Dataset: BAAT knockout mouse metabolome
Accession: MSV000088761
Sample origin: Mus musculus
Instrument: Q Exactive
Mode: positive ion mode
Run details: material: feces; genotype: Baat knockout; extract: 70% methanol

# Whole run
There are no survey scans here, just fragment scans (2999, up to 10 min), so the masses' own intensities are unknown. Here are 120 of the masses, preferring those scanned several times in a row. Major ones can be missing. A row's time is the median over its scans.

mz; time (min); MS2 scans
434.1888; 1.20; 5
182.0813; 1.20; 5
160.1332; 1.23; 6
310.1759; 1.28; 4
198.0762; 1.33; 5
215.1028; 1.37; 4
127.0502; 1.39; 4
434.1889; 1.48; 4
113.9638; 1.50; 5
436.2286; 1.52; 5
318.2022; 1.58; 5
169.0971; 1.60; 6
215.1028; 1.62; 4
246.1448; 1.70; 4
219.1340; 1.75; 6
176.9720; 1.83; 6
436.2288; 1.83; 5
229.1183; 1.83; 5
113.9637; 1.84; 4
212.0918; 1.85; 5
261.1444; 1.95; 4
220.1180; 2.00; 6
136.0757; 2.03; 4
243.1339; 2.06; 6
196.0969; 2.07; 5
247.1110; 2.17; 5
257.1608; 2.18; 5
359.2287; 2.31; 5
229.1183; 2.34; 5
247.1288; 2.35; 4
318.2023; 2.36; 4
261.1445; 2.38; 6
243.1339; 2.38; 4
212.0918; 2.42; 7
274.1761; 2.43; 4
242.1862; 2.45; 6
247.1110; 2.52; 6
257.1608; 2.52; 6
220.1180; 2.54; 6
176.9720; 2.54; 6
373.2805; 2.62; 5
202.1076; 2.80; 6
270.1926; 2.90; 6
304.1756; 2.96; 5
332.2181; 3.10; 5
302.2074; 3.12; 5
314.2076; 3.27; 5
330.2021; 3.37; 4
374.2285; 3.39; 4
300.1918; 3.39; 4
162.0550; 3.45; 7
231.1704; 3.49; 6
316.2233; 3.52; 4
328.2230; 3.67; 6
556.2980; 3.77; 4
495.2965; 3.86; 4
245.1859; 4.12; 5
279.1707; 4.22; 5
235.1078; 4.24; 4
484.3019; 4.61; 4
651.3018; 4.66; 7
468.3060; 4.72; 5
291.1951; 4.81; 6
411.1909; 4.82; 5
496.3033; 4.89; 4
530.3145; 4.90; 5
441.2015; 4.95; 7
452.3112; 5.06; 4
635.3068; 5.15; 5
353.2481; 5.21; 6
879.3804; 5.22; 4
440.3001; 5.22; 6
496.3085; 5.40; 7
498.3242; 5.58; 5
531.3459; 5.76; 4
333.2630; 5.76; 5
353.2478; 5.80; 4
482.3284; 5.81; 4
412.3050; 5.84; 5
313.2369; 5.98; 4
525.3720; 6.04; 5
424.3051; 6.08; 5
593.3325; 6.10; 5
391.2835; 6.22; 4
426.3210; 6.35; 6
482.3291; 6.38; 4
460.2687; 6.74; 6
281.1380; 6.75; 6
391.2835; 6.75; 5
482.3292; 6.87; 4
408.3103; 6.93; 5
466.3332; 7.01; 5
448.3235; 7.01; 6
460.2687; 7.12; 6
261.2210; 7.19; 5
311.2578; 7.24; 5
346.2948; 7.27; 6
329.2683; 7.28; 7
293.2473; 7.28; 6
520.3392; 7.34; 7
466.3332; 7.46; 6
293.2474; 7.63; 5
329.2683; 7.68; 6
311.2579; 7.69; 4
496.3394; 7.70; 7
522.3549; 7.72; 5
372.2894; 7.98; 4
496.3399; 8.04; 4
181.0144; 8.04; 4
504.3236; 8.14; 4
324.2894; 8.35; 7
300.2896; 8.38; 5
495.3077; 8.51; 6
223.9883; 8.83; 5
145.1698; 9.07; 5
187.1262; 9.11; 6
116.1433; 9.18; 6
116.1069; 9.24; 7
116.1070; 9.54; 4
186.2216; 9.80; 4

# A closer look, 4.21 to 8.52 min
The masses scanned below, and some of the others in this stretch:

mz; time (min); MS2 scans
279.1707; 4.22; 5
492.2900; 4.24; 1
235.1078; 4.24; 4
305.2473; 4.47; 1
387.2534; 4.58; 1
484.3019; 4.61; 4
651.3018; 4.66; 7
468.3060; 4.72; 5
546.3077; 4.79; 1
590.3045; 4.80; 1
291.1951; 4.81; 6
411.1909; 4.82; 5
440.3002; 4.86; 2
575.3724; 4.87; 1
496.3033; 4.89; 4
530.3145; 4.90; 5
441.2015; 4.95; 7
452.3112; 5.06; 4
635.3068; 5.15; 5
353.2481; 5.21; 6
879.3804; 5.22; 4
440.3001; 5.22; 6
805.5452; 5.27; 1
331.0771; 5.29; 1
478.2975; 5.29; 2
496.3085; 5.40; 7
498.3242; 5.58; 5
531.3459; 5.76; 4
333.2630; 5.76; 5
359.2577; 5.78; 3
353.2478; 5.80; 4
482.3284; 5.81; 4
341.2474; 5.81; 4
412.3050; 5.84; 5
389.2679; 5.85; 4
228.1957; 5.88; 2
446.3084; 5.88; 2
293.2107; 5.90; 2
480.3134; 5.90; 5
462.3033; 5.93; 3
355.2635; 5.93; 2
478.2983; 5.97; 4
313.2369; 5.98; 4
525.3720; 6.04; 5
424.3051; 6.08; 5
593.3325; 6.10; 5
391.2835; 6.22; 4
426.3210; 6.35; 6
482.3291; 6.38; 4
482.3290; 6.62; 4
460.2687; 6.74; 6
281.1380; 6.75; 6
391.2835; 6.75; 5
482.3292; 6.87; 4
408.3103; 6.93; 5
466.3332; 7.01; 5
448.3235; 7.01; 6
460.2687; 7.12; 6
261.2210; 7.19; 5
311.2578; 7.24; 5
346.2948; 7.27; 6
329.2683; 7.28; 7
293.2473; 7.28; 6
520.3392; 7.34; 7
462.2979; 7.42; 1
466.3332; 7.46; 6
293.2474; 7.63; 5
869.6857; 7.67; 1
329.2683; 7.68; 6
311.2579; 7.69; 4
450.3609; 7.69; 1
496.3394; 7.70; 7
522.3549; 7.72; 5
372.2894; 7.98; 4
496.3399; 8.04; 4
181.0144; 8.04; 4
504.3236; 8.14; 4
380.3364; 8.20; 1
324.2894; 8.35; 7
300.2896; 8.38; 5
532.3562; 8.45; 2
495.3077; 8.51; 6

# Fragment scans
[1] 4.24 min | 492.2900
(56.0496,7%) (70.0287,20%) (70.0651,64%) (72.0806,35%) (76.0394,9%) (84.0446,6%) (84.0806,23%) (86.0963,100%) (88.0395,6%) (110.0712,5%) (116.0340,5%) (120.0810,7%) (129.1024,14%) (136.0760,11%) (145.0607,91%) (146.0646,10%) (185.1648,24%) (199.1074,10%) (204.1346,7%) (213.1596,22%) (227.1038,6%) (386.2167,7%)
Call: Fragments with one fitting formula: 145.0607 C5H9N2O3+, 136.0760 C8H10NO+, 129.1024 C6H13N2O+, 120.0810 C8H10N+, 116.0340 C4H6NO3+, 110.0712 C5H8N3+, 88.0395 C3H6NO2+, 86.0963 C5H12N+, 84.0806 C5H10N+, 84.0446 C4H6NO+, 76.0394 C2H6NO2+, 72.0806 C4H10N+, 70.0651 C4H8N+, 70.0287 C3H4NO+, 56.0496 C3H6N+. Formula: undetermined. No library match.

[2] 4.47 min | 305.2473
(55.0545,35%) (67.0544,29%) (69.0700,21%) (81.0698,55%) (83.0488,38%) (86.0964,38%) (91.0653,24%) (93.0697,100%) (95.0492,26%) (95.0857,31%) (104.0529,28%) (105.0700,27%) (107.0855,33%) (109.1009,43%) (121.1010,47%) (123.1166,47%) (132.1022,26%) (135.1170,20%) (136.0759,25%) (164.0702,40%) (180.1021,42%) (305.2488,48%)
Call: Fragments with one fitting formula: 135.1170 C10H15+, 123.1166 C9H15+, 121.1010 C9H13+, 109.1009 C8H13+, 107.0855 C8H11+, 105.0700 C8H9+, 95.0857 C7H11+, 95.0492 C6H7O+, 93.0697 C7H9+, 86.0964 C5H12N+, 83.0488 C5H7O+, 81.0698 C6H9+, 69.0700 C5H9+, 67.0544 C5H7+, 55.0545 C4H7+. Formula: undetermined. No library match.

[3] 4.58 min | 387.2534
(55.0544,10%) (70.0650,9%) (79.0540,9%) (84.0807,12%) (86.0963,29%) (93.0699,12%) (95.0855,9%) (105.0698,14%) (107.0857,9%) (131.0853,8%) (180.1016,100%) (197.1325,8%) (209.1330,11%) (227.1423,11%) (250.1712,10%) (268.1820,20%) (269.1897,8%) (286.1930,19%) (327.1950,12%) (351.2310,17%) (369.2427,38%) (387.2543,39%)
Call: Precursor loses H2O to 369.2427. Fragments with one fitting formula: 131.0853 C10H11+, 107.0857 C8H11+, 105.0698 C8H9+, 95.0855 C7H11+, 93.0699 C7H9+, 86.0963 C5H12N+, 84.0807 C5H10N+, 79.0540 C6H7+, 70.0650 C4H8N+, 55.0544 C4H7+. Formula: undetermined. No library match.

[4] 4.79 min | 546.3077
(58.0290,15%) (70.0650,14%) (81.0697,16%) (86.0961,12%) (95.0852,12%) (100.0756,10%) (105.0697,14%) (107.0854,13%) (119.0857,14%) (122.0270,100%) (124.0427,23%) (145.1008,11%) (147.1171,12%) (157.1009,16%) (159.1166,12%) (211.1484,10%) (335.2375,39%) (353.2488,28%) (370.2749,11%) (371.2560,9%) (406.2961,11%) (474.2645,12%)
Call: Ion formula probably C27H48NO8S+.
Fragment ions: 474.2645 = C24H42O7S+• | 406.2961 = C24H40NO4+ | 370.2749 = C24H36NO2+ | 335.2375 = C24H31O+ | 211.1484 = C16H19+ | 159.1166 = C12H15+ | 157.1009 = C12H13+ | 147.1171 = C11H15+ | 145.1008 = C11H13+ | 124.0427 = C3H10NO2S+ | 122.0270 = C3H8NO2S+ | 119.0857 = C9H11+ | 107.0854 = C8H11+ | 105.0697 = C8H9+ | 100.0756 = C5H10NO+ | 95.0852 = C7H11+ | 86.0961 = C5H12N+ | 81.0697 = C6H9+ | 70.0650 = C4H8N+ | 58.0290 = C2H4NO+

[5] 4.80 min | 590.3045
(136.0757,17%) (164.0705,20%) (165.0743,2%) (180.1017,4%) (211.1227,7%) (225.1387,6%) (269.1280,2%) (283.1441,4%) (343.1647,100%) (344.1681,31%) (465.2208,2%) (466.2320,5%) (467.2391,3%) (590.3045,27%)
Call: [M+H]+ of C33H40N4O6; best candidate, uncertain: C=CC1=C(C)C(CC2=NC(=Cc3[nH]c(CC4NC(=O)C(C)=C4CC)c(C)c3CCC(=O)O)C(CCC(=O)O)=C2C)NC1=O. Class: Tetrapyrroles and derivatives. What was isolated is the M+1 isotope of that ion.

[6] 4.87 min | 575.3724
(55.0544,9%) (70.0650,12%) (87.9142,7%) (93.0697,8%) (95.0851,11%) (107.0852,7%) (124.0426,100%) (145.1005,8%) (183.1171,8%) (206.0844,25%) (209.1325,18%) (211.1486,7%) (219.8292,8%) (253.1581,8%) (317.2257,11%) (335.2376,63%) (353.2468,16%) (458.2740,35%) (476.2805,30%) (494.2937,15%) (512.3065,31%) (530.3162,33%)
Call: Precursor loses C2H7N to 530.3162. Fragments with one fitting formula: 145.1005 C11H13+, 107.0852 C8H11+, 95.0851 C7H11+, 93.0697 C7H9+, 70.0650 C4H8N+, 55.0544 C4H7+. Formula: undetermined. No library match.

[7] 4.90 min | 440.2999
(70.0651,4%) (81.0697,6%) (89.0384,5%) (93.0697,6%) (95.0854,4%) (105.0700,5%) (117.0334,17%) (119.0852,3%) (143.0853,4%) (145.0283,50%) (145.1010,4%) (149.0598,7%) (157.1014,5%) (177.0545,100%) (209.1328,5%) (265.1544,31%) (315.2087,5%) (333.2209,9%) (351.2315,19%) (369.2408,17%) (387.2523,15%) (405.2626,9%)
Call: Likely formula C24H38O6 ([M+NH4]+, ion C24H42NO6+). Class: Steroids and steroid derivatives. A better scan would help confirm this.
Chance of each structure for C24H38O6 [M+NH4]+: CC(C=CC(=O)O)C1CCC2C3C(O)C(O)C4CC(O)CCC4(C)C3CC(O)C12C, p=0.12 | CC(CCC(=O)O)C1CCC2C3C(O)CC4CC(=O)C(O)CC4(C)C3CC(O)C12C, p=0.04 | CC(CCC(=O)O)C1CCC2C3C(O)CC4CC(O)CCC4(C)C3(O)CC(=O)C12C, p=0.04 | CC(CCC(=O)O)C1CCC2C3C(O)CC4CC(O)CCC4(C)C3C(O)C(=O)C12C, p=0.03 | Monoketocholic acid, CC(CCC(=O)O)C1CCC2C3C(O)CC4CC(O)CC(=O)C4(C)C3CC(O)C12C, p=0.03 | something else, p=0.74
Fragment ions: 405.2626 = C24H37O5+ loss of H2O + NH3 | 387.2523 = C24H35O4+ loss of 2 H2O + NH3 | 369.2408 = C24H33O3+ | 351.2315 = C24H31O2+ | 209.1328 = C16H17+ | 177.0545 = C10H9O3+ | 157.1014 = C12H13+ | 149.0598 = C9H9O2+ | 145.0283 = C9H5O2+ | 117.0334 = C8H5O+ | 105.0700 = C8H9+ | 95.0854 = C7H11+ | 93.0697 = C7H9+ | 89.0384 = C7H5+ | 81.0697 = C6H9+

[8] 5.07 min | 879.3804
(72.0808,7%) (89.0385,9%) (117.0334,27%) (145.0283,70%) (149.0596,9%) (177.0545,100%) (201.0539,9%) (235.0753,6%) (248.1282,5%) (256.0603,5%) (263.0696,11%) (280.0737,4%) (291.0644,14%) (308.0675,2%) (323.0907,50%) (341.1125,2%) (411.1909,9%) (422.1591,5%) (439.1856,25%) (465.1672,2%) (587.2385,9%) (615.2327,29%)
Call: Likely formula C48H54N4O12 ([M+H]+, ion C48H55N4O12+).
Fragment ions: 615.2327 = C34H35N2O9+ | 587.2385 = C33H35N2O8+ | 439.1856 = C24H27N2O6+ | 422.1591 = C24H24NO6+ | 411.1909 = C23H27N2O5+ | 323.0907 = C19H15O5+ | 291.0644 = C18H11O4+ | 263.0696 = C17H11O3+ | 256.0603 = C14H10NO4+ | 248.1282 = C14H18NO3+ | 235.0753 = C16H11O2+ | 201.0539 = C12H9O3+ | 177.0545 = C10H9O3+ | 149.0596 = C9H9O2+ | 145.0283 = C9H5O2+ | 117.0334 = C8H5O+ | 89.0385 = C7H5+ | 72.0808 = C4H10N+

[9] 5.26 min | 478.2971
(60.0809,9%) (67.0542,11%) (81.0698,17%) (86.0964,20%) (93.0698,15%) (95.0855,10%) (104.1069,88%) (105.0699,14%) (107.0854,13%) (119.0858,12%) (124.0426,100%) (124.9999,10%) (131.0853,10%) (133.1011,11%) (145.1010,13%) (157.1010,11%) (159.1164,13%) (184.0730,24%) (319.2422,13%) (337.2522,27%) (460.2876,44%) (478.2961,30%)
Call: Ion formula probably C27H44NO4S+. A better scan would help confirm this.
Fragment ions: 478.2961 = C27H44NO4S+ precursor | 460.2876 = C27H42NO3S+ loss of H2O | 337.2522 = C24H33O+ | 319.2422 = C24H31+ | 159.1164 = C12H15+ | 157.1010 = C12H13+ | 145.1010 = C11H13+ | 133.1011 = C10H13+ | 131.0853 = C10H11+ | 124.0426 = C3H10NO2S+ | 119.0858 = C9H11+ | 107.0854 = C8H11+ | 105.0699 = C8H9+ | 104.1069 = C5H14NO+ | 95.0855 = C7H11+ | 93.0698 = C7H9+ | 86.0964 = C5H12N+ | 81.0698 = C6H9+ | 67.0542 = C5H7+ | 60.0809 = C3H10N+

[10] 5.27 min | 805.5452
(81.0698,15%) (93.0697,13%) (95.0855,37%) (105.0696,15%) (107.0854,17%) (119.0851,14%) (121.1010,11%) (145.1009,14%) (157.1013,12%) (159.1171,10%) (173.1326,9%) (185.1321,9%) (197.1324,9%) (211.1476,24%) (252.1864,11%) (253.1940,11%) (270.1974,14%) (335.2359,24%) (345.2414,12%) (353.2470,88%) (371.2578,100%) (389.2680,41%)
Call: Fragments with one fitting formula: 173.1326 C13H17+, 159.1171 C12H15+, 157.1013 C12H13+, 145.1009 C11H13+, 121.1010 C9H13+, 119.0851 C9H11+, 107.0854 C8H11+, 105.0696 C8H9+, 95.0855 C7H11+, 93.0697 C7H9+, 81.0698 C6H9+. Formula: undetermined. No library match.

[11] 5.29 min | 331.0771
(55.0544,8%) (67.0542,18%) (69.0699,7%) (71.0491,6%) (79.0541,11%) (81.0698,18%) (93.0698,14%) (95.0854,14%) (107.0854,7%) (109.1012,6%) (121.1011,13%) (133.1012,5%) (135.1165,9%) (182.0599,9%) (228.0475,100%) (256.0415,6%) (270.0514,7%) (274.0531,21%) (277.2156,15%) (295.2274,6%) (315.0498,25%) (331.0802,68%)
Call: Fragments with one fitting formula: 121.1011 C9H13+, 109.1012 C8H13+, 107.0854 C8H11+, 95.0854 C7H11+, 93.0698 C7H9+, 81.0698 C6H9+, 79.0541 C6H7+, 71.0491 C4H7O+, 69.0699 C5H9+, 67.0542 C5H7+, 55.0544 C4H7+. Candidate ion formulas, none certain: C12H15N2O9+ 0.48. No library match.

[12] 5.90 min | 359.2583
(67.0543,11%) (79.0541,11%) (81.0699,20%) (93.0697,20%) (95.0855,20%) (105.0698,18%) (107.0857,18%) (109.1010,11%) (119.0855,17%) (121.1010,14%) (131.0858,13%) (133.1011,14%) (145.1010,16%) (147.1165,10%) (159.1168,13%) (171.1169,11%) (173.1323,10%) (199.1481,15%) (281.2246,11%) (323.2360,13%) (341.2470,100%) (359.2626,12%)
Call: Level 3: related to the [M+H-H2O]+ ion of Deoxycholic acid, CC(CCC(=O)O)C1CCC2C3CCC4CC(O)CCC4(C)C3CC(O)C12C, with -CH4 (-16.0313 Da). That gives C23H35O3+. The link is tentative.
Fragment ions: 341.2470 = C23H33O2+ loss of H2O | 323.2360 = C23H31O+ loss of 2 H2O | 199.1481 = C15H19+ | 173.1323 = C13H17+ | 171.1169 = C13H15+ | 159.1168 = C12H15+ | 147.1165 = C11H15+ | 145.1010 = C11H13+ | 133.1011 = C10H13+ | 131.0858 = C10H11+ | 121.1010 = C9H13+ | 119.0855 = C9H11+ | 109.1010 = C8H13+ | 107.0857 = C8H11+ | 105.0698 = C8H9+ | 95.0855 = C7H11+ | 93.0697 = C7H9+ | 81.0699 = C6H9+ | 79.0541 = C6H7+ | 67.0543 = C5H7+

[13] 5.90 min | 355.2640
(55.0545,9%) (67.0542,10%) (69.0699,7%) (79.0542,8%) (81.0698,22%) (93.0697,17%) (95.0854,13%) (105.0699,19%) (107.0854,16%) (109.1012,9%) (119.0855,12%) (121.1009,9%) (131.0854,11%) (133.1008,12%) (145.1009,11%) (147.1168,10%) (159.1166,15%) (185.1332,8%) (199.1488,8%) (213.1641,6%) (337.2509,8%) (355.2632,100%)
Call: The ion is C24H35O2+. Class: Steroids and steroid derivatives. Possibly formed in the source.
Fragment ions: 355.2632 = C24H35O2+ precursor | 213.1641 = C16H21+ | 199.1488 = C15H19+ | 185.1332 = C14H17+ | 159.1166 = C12H15+ | 147.1168 = C11H15+ | 145.1009 = C11H13+ | 133.1008 = C10H13+ | 131.0854 = C10H11+ | 121.1009 = C9H13+ | 119.0855 = C9H11+ | 109.1012 = C8H13+ | 107.0854 = C8H11+ | 105.0699 = C8H9+ | 95.0854 = C7H11+ | 93.0697 = C7H9+ | 81.0698 = C6H9+ | 79.0542 = C6H7+ | 69.0699 = C5H9+ | 67.0542 = C5H7+ | 55.0545 = C4H7+

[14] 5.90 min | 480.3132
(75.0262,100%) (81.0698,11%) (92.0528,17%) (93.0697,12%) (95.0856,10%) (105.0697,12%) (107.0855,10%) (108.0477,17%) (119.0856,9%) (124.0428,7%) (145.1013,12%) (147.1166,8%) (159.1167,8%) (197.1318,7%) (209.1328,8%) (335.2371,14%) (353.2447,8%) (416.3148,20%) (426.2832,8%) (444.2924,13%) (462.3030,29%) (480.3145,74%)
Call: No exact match. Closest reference: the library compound, CSCCNC1CCC2(C)C(C1)CC(O)C1C2CC(O)C2(C)C(C(C)CCC(=O)O)CCC12 ([M+H]+ 482.3299), shifted by -2.0157 (-H2). So [M+H]+ of C27H45NO4S. Treat the relationship as a lead only.
Fragment ions: 480.3145 = C27H46NO4S+ precursor | 462.3030 = C27H44NO3S+ loss of H2O | 444.2924 = C27H42NO2S+ loss of 2 H2O | 335.2371 = C24H31O+ | 209.1328 = C16H17+ | 197.1318 = C15H17+ | 159.1167 = C12H15+ | 147.1166 = C11H15+ | 145.1013 = C11H13+ | 119.0856 = C9H11+ | 107.0855 = C8H11+ | 105.0697 = C8H9+ | 95.0856 = C7H11+ | 93.0697 = C7H9+ | 92.0528 = C3H10NS+ | 81.0698 = C6H9+ | 75.0262 = C3H7S+

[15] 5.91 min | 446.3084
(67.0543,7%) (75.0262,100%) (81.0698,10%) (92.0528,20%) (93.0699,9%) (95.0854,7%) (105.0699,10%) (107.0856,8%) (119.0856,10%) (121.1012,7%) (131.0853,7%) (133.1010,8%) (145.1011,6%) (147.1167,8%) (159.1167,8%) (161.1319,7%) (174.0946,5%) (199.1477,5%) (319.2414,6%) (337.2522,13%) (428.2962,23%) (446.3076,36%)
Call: Ion formula probably C27H44NO2S+.
Fragment ions: 446.3076 = C27H44NO2S+ precursor | 428.2962 = C27H42NOS+ loss of H2O | 337.2522 = C24H33O+ | 319.2414 = C24H31+ | 199.1477 = C15H19+ | 174.0946 = C8H16NOS+ | 161.1319 = C12H17+ | 159.1167 = C12H15+ | 147.1167 = C11H15+ | 145.1011 = C11H13+ | 133.1010 = C10H13+ | 131.0853 = C10H11+ | 121.1012 = C9H13+ | 119.0856 = C9H11+ | 107.0856 = C8H11+ | 105.0699 = C8H9+ | 95.0854 = C7H11+ | 93.0699 = C7H9+ | 92.0528 = C3H10NS+ | 81.0698 = C6H9+ | 75.0262 = C3H7S+ | 67.0543 = C5H7+

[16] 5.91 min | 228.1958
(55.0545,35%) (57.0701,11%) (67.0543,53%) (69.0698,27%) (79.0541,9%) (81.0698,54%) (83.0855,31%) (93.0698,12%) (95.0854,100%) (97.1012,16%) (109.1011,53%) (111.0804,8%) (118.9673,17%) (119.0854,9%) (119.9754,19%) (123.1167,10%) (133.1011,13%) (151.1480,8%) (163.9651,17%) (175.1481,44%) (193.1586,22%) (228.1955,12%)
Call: The ion is C13H26NO2+.
Fragment ions: 228.1955 = C13H26NO2+ precursor | 193.1586 = C13H21O+ loss of H2O + NH3 | 175.1481 = C13H19+ loss of 2 H2O + NH3 | 151.1480 = C11H19+ loss of C2H7NO2 | 133.1011 = C10H13+ | 123.1167 = C9H15+ | 119.0854 = C9H11+ | 111.0804 = C7H11O+ | 109.1011 = C8H13+ | 97.1012 = C7H13+ | 95.0854 = C7H11+ | 93.0698 = C7H9+ | 83.0855 = C6H11+ | 81.0698 = C6H9+ | 79.0541 = C6H7+ | 69.0698 = C5H9+ | 67.0543 = C5H7+ | 57.0701 = C4H9+ | 55.0545 = C4H7+

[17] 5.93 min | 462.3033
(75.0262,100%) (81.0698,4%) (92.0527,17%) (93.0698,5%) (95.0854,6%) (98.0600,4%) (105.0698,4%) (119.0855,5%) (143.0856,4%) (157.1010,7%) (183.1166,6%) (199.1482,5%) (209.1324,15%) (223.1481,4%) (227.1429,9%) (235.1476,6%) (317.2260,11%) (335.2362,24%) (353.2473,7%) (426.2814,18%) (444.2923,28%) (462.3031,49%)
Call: Ion formula probably C27H44NO3S+. Possibly formed in the source.
Fragment ions: 462.3031 = C27H44NO3S+ precursor | 444.2923 = C27H42NO2S+ loss of H2O | 426.2814 = C27H40NOS+ loss of 2 H2O | 353.2473 = C24H33O2+ | 335.2362 = C24H31O+ | 317.2260 = C24H29+ | 235.1476 = C18H19+ | 227.1429 = C16H19O+ | 209.1324 = C16H17+ | 199.1482 = C15H19+ | 183.1166 = C14H15+ | 157.1010 = C12H13+ | 143.0856 = C11H11+ | 119.0855 = C9H11+ | 105.0698 = C8H9+ | 98.0600 = C5H8NO+ | 95.0854 = C7H11+ | 93.0698 = C7H9+ | 92.0527 = C3H10NS+ | 81.0698 = C6H9+ | 75.0262 = C3H7S+

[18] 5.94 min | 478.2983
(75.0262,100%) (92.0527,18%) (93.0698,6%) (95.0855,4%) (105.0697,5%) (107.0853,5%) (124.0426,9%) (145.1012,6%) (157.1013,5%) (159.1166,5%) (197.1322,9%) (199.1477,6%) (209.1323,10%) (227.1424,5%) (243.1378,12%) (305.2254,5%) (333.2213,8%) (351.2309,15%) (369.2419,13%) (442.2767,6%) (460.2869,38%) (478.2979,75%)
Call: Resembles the [M+H]+ spectrum of a known compound (CSCCNC1CCC2(C)C(C1)CC(O)C1C2CC(O)C2(C)C(C(C)CCC(=O)O)CCC12, m/z 482.3299); the precursor differs by -H4. So [M+H]+ of C27H43NO4S. Probably four fewer hydrogens (two more double bonds or rings); the site is not known. The formula is firmer than the structure.
Fragment ions: 478.2979 = C27H44NO4S+ precursor | 460.2869 = C27H42NO3S+ loss of H2O | 442.2767 = C27H40NO2S+ loss of 2 H2O | 351.2309 = C24H31O2+ | 333.2213 = C24H29O+ | 227.1424 = C16H19O+ | 209.1323 = C16H17+ | 199.1477 = C15H19+ | 197.1322 = C15H17+ | 159.1166 = C12H15+ | 157.1013 = C12H13+ | 145.1012 = C11H13+ | 107.0853 = C8H11+ | 105.0697 = C8H9+ | 95.0855 = C7H11+ | 93.0698 = C7H9+ | 92.0527 = C3H10NS+ | 75.0262 = C3H7S+

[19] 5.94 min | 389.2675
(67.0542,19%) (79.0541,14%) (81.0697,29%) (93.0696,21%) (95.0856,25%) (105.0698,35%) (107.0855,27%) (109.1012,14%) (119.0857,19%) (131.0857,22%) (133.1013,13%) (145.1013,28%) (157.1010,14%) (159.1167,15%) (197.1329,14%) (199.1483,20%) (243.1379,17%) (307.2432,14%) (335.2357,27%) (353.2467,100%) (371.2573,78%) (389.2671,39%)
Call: The ion is C24H37O4+. Class: Steroids and steroid derivatives. Possibly formed in the source.
Fragment ions: 389.2671 = C24H37O4+ precursor | 371.2573 = C24H35O3+ loss of H2O | 353.2467 = C24H33O2+ loss of 2 H2O | 335.2357 = C24H31O+ loss of 3 H2O | 243.1379 = C16H19O2+ | 199.1483 = C15H19+ | 197.1329 = C15H17+ | 159.1167 = C12H15+ | 157.1010 = C12H13+ | 145.1013 = C11H13+ | 133.1013 = C10H13+ | 131.0857 = C10H11+ | 119.0857 = C9H11+ | 109.1012 = C8H13+ | 107.0855 = C8H11+ | 105.0698 = C8H9+ | 95.0856 = C7H11+ | 93.0696 = C7H9+ | 81.0697 = C6H9+ | 79.0541 = C6H7+ | 67.0542 = C5H7+

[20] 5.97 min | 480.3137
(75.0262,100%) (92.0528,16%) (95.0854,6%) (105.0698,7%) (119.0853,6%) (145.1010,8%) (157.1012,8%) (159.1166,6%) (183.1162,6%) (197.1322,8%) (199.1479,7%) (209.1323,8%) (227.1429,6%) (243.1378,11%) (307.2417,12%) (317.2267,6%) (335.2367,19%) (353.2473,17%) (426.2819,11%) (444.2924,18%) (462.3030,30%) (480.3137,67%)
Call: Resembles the [M+H]+ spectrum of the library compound (CSCCNC1CCC2(C)C(C1)CC(O)C1C2CC(O)C2(C)C(C(C)CCC(=O)O)CCC12, m/z 482.3299); the precursor differs by -H2. Ion C27H46NO4S+, neutral C27H45NO4S. Most simply two fewer hydrogens (one more ring or double bond), position undetermined. The link is tentative.
Fragment ions: 480.3137 = C27H46NO4S+ precursor | 462.3030 = C27H44NO3S+ loss of H2O | 444.2924 = C27H42NO2S+ loss of 2 H2O | 353.2473 = C24H33O2+ | 335.2367 = C24H31O+ | 317.2267 = C24H29+ | 243.1378 = C16H19O2+ | 227.1429 = C16H19O+ | 209.1323 = C16H17+ | 199.1479 = C15H19+ | 197.1322 = C15H17+ | 183.1162 = C14H15+ | 159.1166 = C12H15+ | 157.1012 = C12H13+ | 145.1010 = C11H13+ | 119.0853 = C9H11+ | 105.0698 = C8H9+ | 95.0854 = C7H11+ | 92.0528 = C3H10NS+ | 75.0262 = C3H7S+

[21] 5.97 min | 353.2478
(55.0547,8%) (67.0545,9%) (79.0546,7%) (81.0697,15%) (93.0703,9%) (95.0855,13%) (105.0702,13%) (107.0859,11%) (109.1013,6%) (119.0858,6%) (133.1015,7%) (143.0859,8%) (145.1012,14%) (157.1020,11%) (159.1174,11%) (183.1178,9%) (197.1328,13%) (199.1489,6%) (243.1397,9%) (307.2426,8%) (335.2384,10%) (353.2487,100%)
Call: The ion is C24H33O2+. Possibly formed in the source.
Fragment ions: 353.2487 = C24H33O2+ precursor | 307.2426 = C23H31+ loss of CH2O2 | 199.1489 = C15H19+ | 197.1328 = C15H17+ | 159.1174 = C12H15+ | 157.1020 = C12H13+ | 145.1012 = C11H13+ | 143.0859 = C11H11+ | 133.1015 = C10H13+ | 119.0858 = C9H11+ | 109.1013 = C8H13+ | 107.0859 = C8H11+ | 105.0702 = C8H9+ | 95.0855 = C7H11+ | 93.0703 = C7H9+ | 81.0697 = C6H9+ | 79.0546 = C6H7+ | 67.0545 = C5H7+ | 55.0547 = C4H7+

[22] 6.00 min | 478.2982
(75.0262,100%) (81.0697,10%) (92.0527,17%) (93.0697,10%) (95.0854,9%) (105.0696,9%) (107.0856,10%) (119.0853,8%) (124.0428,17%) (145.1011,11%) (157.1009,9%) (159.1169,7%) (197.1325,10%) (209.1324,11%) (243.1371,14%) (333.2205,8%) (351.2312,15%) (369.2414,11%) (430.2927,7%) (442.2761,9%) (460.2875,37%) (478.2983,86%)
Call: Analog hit: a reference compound | CSCCNC1CCC2(C)C(C1)CC(O)C1C2CC(O)C2(C)C(C(C)CCC(=O)O)CCC12 | [M+H]+ | delta -4.0313 | -H4. That gives C27H43NO4S ([M+H]+). Reads as four fewer hydrogens (two more double bonds or rings). Treat the relationship as a lead only.
Fragment ions: 478.2983 = C27H44NO4S+ precursor | 460.2875 = C27H42NO3S+ loss of H2O | 442.2761 = C27H40NO2S+ loss of 2 H2O | 351.2312 = C24H31O2+ | 333.2205 = C24H29O+ | 209.1324 = C16H17+ | 197.1325 = C15H17+ | 159.1169 = C12H15+ | 157.1009 = C12H13+ | 145.1011 = C11H13+ | 119.0853 = C9H11+ | 107.0856 = C8H11+ | 105.0696 = C8H9+ | 95.0854 = C7H11+ | 93.0697 = C7H9+ | 92.0527 = C3H10NS+ | 81.0697 = C6H9+ | 75.0262 = C3H7S+

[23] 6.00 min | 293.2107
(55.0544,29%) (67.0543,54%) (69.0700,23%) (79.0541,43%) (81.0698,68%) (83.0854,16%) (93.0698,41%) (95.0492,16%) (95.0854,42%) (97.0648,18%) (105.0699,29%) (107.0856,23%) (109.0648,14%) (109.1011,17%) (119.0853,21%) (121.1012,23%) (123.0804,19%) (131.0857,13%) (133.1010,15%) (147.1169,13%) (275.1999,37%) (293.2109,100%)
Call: The ion is C18H29O3+. Class: Fatty Acyls.
Fragment ions: 293.2109 = C18H29O3+ precursor | 275.1999 = C18H27O2+ loss of H2O | 147.1169 = C11H15+ | 133.1010 = C10H13+ | 131.0857 = C10H11+ | 123.0804 = C8H11O+ | 121.1012 = C9H13+ | 119.0853 = C9H11+ | 109.1011 = C8H13+ | 109.0648 = C7H9O+ | 107.0856 = C8H11+ | 105.0699 = C8H9+ | 97.0648 = C6H9O+ | 95.0854 = C7H11+ | 95.0492 = C6H7O+ | 93.0698 = C7H9+ | 83.0854 = C6H11+ | 81.0698 = C6H9+ | 79.0541 = C6H7+ | 69.0700 = C5H9+ | 67.0543 = C5H7+ | 55.0544 = C4H7+

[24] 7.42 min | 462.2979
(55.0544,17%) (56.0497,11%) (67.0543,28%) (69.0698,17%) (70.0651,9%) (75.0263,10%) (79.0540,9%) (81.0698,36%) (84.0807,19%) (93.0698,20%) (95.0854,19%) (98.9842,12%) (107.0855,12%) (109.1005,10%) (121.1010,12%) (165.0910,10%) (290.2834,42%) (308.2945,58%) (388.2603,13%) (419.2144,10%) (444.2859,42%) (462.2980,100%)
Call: Likely the lipid LPE O-18:3 (C23H44NO6P, [M+H]+).
Fragment ions: 462.2980 = C23H45NO6P+ precursor | 444.2859 = C23H43NO5P+ loss of H2O | 388.2603 = C20H39NO4P+ loss of C3H6O2 | 308.2945 = C20H38NO+ | 290.2834 = C20H36N+ | 165.0910 = C10H13O2+ | 121.1010 = C9H13+ | 109.1005 = C8H13+ | 107.0855 = C8H11+ | 98.9842 = H4O4P+ | 95.0854 = C7H11+ | 93.0698 = C7H9+ | 84.0807 = C5H10N+ | 81.0698 = C6H9+ | 79.0540 = C6H7+ | 70.0651 = C4H8N+ | 69.0698 = C5H9+ | 67.0543 = C5H7+ | 56.0497 = C3H6N+ | 55.0544 = C4H7+

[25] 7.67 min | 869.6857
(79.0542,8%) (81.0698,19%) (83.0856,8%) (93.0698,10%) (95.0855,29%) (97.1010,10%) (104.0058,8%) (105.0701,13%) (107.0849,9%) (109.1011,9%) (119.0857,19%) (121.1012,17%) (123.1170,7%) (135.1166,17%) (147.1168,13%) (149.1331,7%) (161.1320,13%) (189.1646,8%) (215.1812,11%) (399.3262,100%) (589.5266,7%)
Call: Ion formula probably C54H93O8+. Class: Steroids and steroid derivatives.
Fragment ions: 399.3262 = C27H43O2+ | 189.1646 = C14H21+ | 161.1320 = C12H17+ | 149.1331 = C11H17+ | 147.1168 = C11H15+ | 135.1166 = C10H15+ | 123.1170 = C9H15+ | 121.1012 = C9H13+ | 119.0857 = C9H11+ | 109.1011 = C8H13+ | 107.0849 = C8H11+ | 105.0701 = C8H9+ | 97.1010 = C7H13+ | 95.0855 = C7H11+ | 93.0698 = C7H9+ | 83.0856 = C6H11+ | 81.0698 = C6H9+ | 79.0542 = C6H7+

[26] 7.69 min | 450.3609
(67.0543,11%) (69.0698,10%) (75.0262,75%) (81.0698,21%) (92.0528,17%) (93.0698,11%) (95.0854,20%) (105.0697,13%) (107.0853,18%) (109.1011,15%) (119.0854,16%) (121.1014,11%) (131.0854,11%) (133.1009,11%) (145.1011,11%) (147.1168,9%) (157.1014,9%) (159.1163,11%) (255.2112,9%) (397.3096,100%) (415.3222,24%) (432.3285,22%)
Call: Fragments with one fitting formula: 159.1163 C12H15+, 157.1014 C12H13+, 147.1168 C11H15+, 145.1011 C11H13+, 133.1009 C10H13+, 131.0854 C10H11+, 121.1014 C9H13+, 119.0854 C9H11+, 109.1011 C8H13+, 107.0853 C8H11+, 105.0697 C8H9+, 95.0854 C7H11+, 93.0698 C7H9+, 81.0698 C6H9+, 69.0698 C5H9+, 67.0543 C5H7+. Formula: undetermined. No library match.

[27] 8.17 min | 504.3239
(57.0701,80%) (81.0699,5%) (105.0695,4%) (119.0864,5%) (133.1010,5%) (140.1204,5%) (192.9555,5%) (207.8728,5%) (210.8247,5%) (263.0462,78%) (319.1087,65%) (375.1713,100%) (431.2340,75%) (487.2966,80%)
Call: [M+NH4]+ of C29H43O4P; best candidate, uncertain: CC(C)(C)c1cc2c(c(C(C)(C)C)c1)OP(=O)(O)Oc1c(cc(C(C)(C)C)cc1C(C)(C)C)C2.
Chance of each structure for C29H43O4P [M+NH4]+: CC(C)(C)c1cc2c(c(C(C)(C)C)c1)OP(=O)(O)Oc1c(cc(C(C)(C)C)cc1C(C)(C)C)C2, p=0.61 | something else, p=0.39
Fragment ions: 487.2966 = C29H44O4P+ loss of NH3 | 431.2340 = C25H36O4P+ loss of C4H11N | 375.1713 = C21H28O4P+ | 319.1087 = C17H20O4P+ | 263.0462 = C13H12O4P+ | 133.1010 = C10H13+ | 119.0864 = C9H11+ | 105.0695 = C8H9+ | 81.0699 = C6H9+ | 57.0701 = C4H9+

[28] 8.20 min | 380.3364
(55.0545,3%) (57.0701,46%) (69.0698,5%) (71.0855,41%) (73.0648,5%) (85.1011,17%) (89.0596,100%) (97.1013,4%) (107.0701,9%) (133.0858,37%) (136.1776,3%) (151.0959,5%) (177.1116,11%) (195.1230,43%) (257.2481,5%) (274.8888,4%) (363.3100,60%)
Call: [M+NH4]+ of C20H42O5; probably 3,6,9,12-Tetraoxatetracosan-1-ol, CCCCCCCCCCCCOCCOCCOCCOCCO or a near isomer. Class: Organooxygen compounds.
Fragment ions: 363.3100 = C20H43O5+ loss of NH3 | 195.1230 = C8H19O5+ | 151.0959 = C6H15O4+ | 107.0701 = C4H11O3+ | 85.1011 = C6H13+ | 73.0648 = C4H9O+ | 71.0855 = C5H11+ | 69.0698 = C5H9+ | 57.0701 = C4H9+

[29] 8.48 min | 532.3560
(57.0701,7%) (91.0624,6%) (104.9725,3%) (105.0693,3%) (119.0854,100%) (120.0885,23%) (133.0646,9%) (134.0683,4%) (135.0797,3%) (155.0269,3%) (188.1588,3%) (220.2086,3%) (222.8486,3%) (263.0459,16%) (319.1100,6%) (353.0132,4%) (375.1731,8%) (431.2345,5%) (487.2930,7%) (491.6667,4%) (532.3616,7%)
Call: Fragments with one fitting formula: 119.0854 C9H11+, 57.0701 C4H9+. Candidate ion formulas, none certain: C30H50N3O3S+ 0.12. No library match.

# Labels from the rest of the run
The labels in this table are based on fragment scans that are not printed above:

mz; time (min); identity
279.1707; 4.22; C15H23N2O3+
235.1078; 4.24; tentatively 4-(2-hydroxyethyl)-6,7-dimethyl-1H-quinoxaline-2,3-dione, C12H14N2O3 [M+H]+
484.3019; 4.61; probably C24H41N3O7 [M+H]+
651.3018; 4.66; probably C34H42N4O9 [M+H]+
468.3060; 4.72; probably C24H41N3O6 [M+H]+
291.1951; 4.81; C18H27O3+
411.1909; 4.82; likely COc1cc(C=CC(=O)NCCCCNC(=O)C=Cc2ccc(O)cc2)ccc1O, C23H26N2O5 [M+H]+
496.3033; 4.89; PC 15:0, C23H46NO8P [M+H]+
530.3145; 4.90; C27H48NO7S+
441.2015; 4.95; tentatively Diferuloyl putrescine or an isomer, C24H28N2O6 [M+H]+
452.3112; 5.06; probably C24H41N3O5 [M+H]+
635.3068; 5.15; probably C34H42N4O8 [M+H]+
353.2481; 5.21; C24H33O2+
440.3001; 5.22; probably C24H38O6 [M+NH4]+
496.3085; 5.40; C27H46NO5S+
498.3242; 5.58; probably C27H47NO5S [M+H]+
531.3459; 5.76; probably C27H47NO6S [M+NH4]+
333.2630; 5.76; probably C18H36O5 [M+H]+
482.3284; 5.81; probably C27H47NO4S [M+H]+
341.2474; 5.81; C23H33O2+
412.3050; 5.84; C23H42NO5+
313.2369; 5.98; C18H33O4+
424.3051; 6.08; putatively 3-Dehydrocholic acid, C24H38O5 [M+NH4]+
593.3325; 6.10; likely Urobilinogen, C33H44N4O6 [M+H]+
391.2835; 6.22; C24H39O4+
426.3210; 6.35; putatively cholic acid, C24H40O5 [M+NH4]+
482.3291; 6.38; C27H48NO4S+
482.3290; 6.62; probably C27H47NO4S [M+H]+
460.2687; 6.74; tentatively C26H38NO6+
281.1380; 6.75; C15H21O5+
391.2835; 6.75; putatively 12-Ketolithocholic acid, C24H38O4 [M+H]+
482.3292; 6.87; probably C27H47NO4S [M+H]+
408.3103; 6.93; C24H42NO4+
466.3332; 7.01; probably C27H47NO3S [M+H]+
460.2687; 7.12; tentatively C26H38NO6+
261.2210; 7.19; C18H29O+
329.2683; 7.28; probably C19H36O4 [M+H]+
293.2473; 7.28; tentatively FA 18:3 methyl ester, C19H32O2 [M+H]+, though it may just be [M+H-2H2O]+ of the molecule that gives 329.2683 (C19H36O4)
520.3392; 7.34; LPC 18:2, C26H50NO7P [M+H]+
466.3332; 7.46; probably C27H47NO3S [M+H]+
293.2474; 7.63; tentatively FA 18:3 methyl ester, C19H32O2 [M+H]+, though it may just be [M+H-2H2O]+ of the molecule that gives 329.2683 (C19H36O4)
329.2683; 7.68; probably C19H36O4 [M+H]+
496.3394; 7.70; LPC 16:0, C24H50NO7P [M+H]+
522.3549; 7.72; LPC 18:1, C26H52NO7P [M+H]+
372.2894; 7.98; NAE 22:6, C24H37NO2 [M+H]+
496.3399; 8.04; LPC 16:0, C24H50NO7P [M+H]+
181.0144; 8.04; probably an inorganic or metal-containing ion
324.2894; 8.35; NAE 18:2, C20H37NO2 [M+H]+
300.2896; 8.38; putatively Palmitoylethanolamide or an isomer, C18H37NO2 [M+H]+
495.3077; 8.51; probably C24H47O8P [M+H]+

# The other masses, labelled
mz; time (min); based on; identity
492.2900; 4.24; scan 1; unknown
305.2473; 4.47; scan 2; unknown
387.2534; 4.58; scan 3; unknown
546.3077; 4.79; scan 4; tentatively C27H48NO8S+
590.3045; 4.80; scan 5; perhaps an isotope peak of C33H41N4O6+
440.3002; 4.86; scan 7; probably C24H38O6 [M+NH4]+
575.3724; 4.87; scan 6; unknown
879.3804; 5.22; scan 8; probably C48H54N4O12 [M+H]+
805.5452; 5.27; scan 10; unknown
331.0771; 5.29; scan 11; unknown
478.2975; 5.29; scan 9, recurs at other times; tentatively C27H44NO4S+ (perhaps background, or a peak's tail)
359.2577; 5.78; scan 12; C23H35O3+
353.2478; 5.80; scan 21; C24H33O2+
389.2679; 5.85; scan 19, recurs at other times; C24H37O4+ (perhaps background, or a peak's tail)
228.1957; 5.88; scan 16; C13H26NO2+
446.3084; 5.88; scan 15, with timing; probably [M+H-2H2O]+ of the molecule that gives 482.3284 (C27H47NO4S)
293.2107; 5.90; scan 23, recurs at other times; C18H29O3+ (perhaps background, or a peak's tail)
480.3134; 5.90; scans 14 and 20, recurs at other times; probably C27H45NO4S [M+H]+ (perhaps background, or a peak's tail)
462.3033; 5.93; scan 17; tentatively C27H44NO3S+
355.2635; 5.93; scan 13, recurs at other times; C24H35O2+ (perhaps background, or a peak's tail)
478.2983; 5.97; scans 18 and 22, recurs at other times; probably C27H43NO4S [M+H]+ (perhaps background, or a peak's tail)
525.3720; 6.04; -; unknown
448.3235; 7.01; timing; probably [M+H-H2O]+ of the molecule that gives 466.3332 (C27H47NO3S)
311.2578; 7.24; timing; probably [M+H-H2O]+ of the molecule that gives 329.2683 (C19H36O4)
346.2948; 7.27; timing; probably [M+NH4]+ of the molecule that gives 329.2683 (C19H36O4)
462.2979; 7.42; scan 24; likely LPE O-18:3, C23H44NO6P [M+H]+
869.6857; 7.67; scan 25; tentatively C54H93O8+
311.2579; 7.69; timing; probably [M+H-H2O]+ of the molecule that gives 329.2683 (C19H36O4)
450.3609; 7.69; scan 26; unknown
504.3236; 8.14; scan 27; tentatively CC(C)(C)c1cc2c(c(C(C)(C)C)c1)OP(=O)(O)Oc1c(cc(C(C)(C)C)cc1C(C)(C)C)C2, C29H43O4P [M+NH4]+, usually a lab contaminant
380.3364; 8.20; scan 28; likely 3,6,9,12-Tetraoxatetracosan-1-ol or an isomer, C20H42O5 [M+NH4]+, usually a lab contaminant
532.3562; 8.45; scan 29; unknown

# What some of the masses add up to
- At 5.81 min, 2 masses probably come from one molecule, C27H47NO4S: 482.3284 [M+H]+ and 446.3084 [M+H-2H2O]+.
- At 7.01 min, 2 masses probably come from one molecule, C27H47NO3S: 466.3332 [M+H]+ and 448.3235 [M+H-H2O]+.
- At 7.28 min, 3 masses probably come from one molecule, C19H36O4: 329.2683 [M+H]+, 346.2948 [M+NH4]+ and 311.2578 [M+H-H2O]+.
- At 7.68 min, 2 masses probably come from one molecule, C19H36O4: 329.2683 [M+H]+ and 311.2579 [M+H-H2O]+.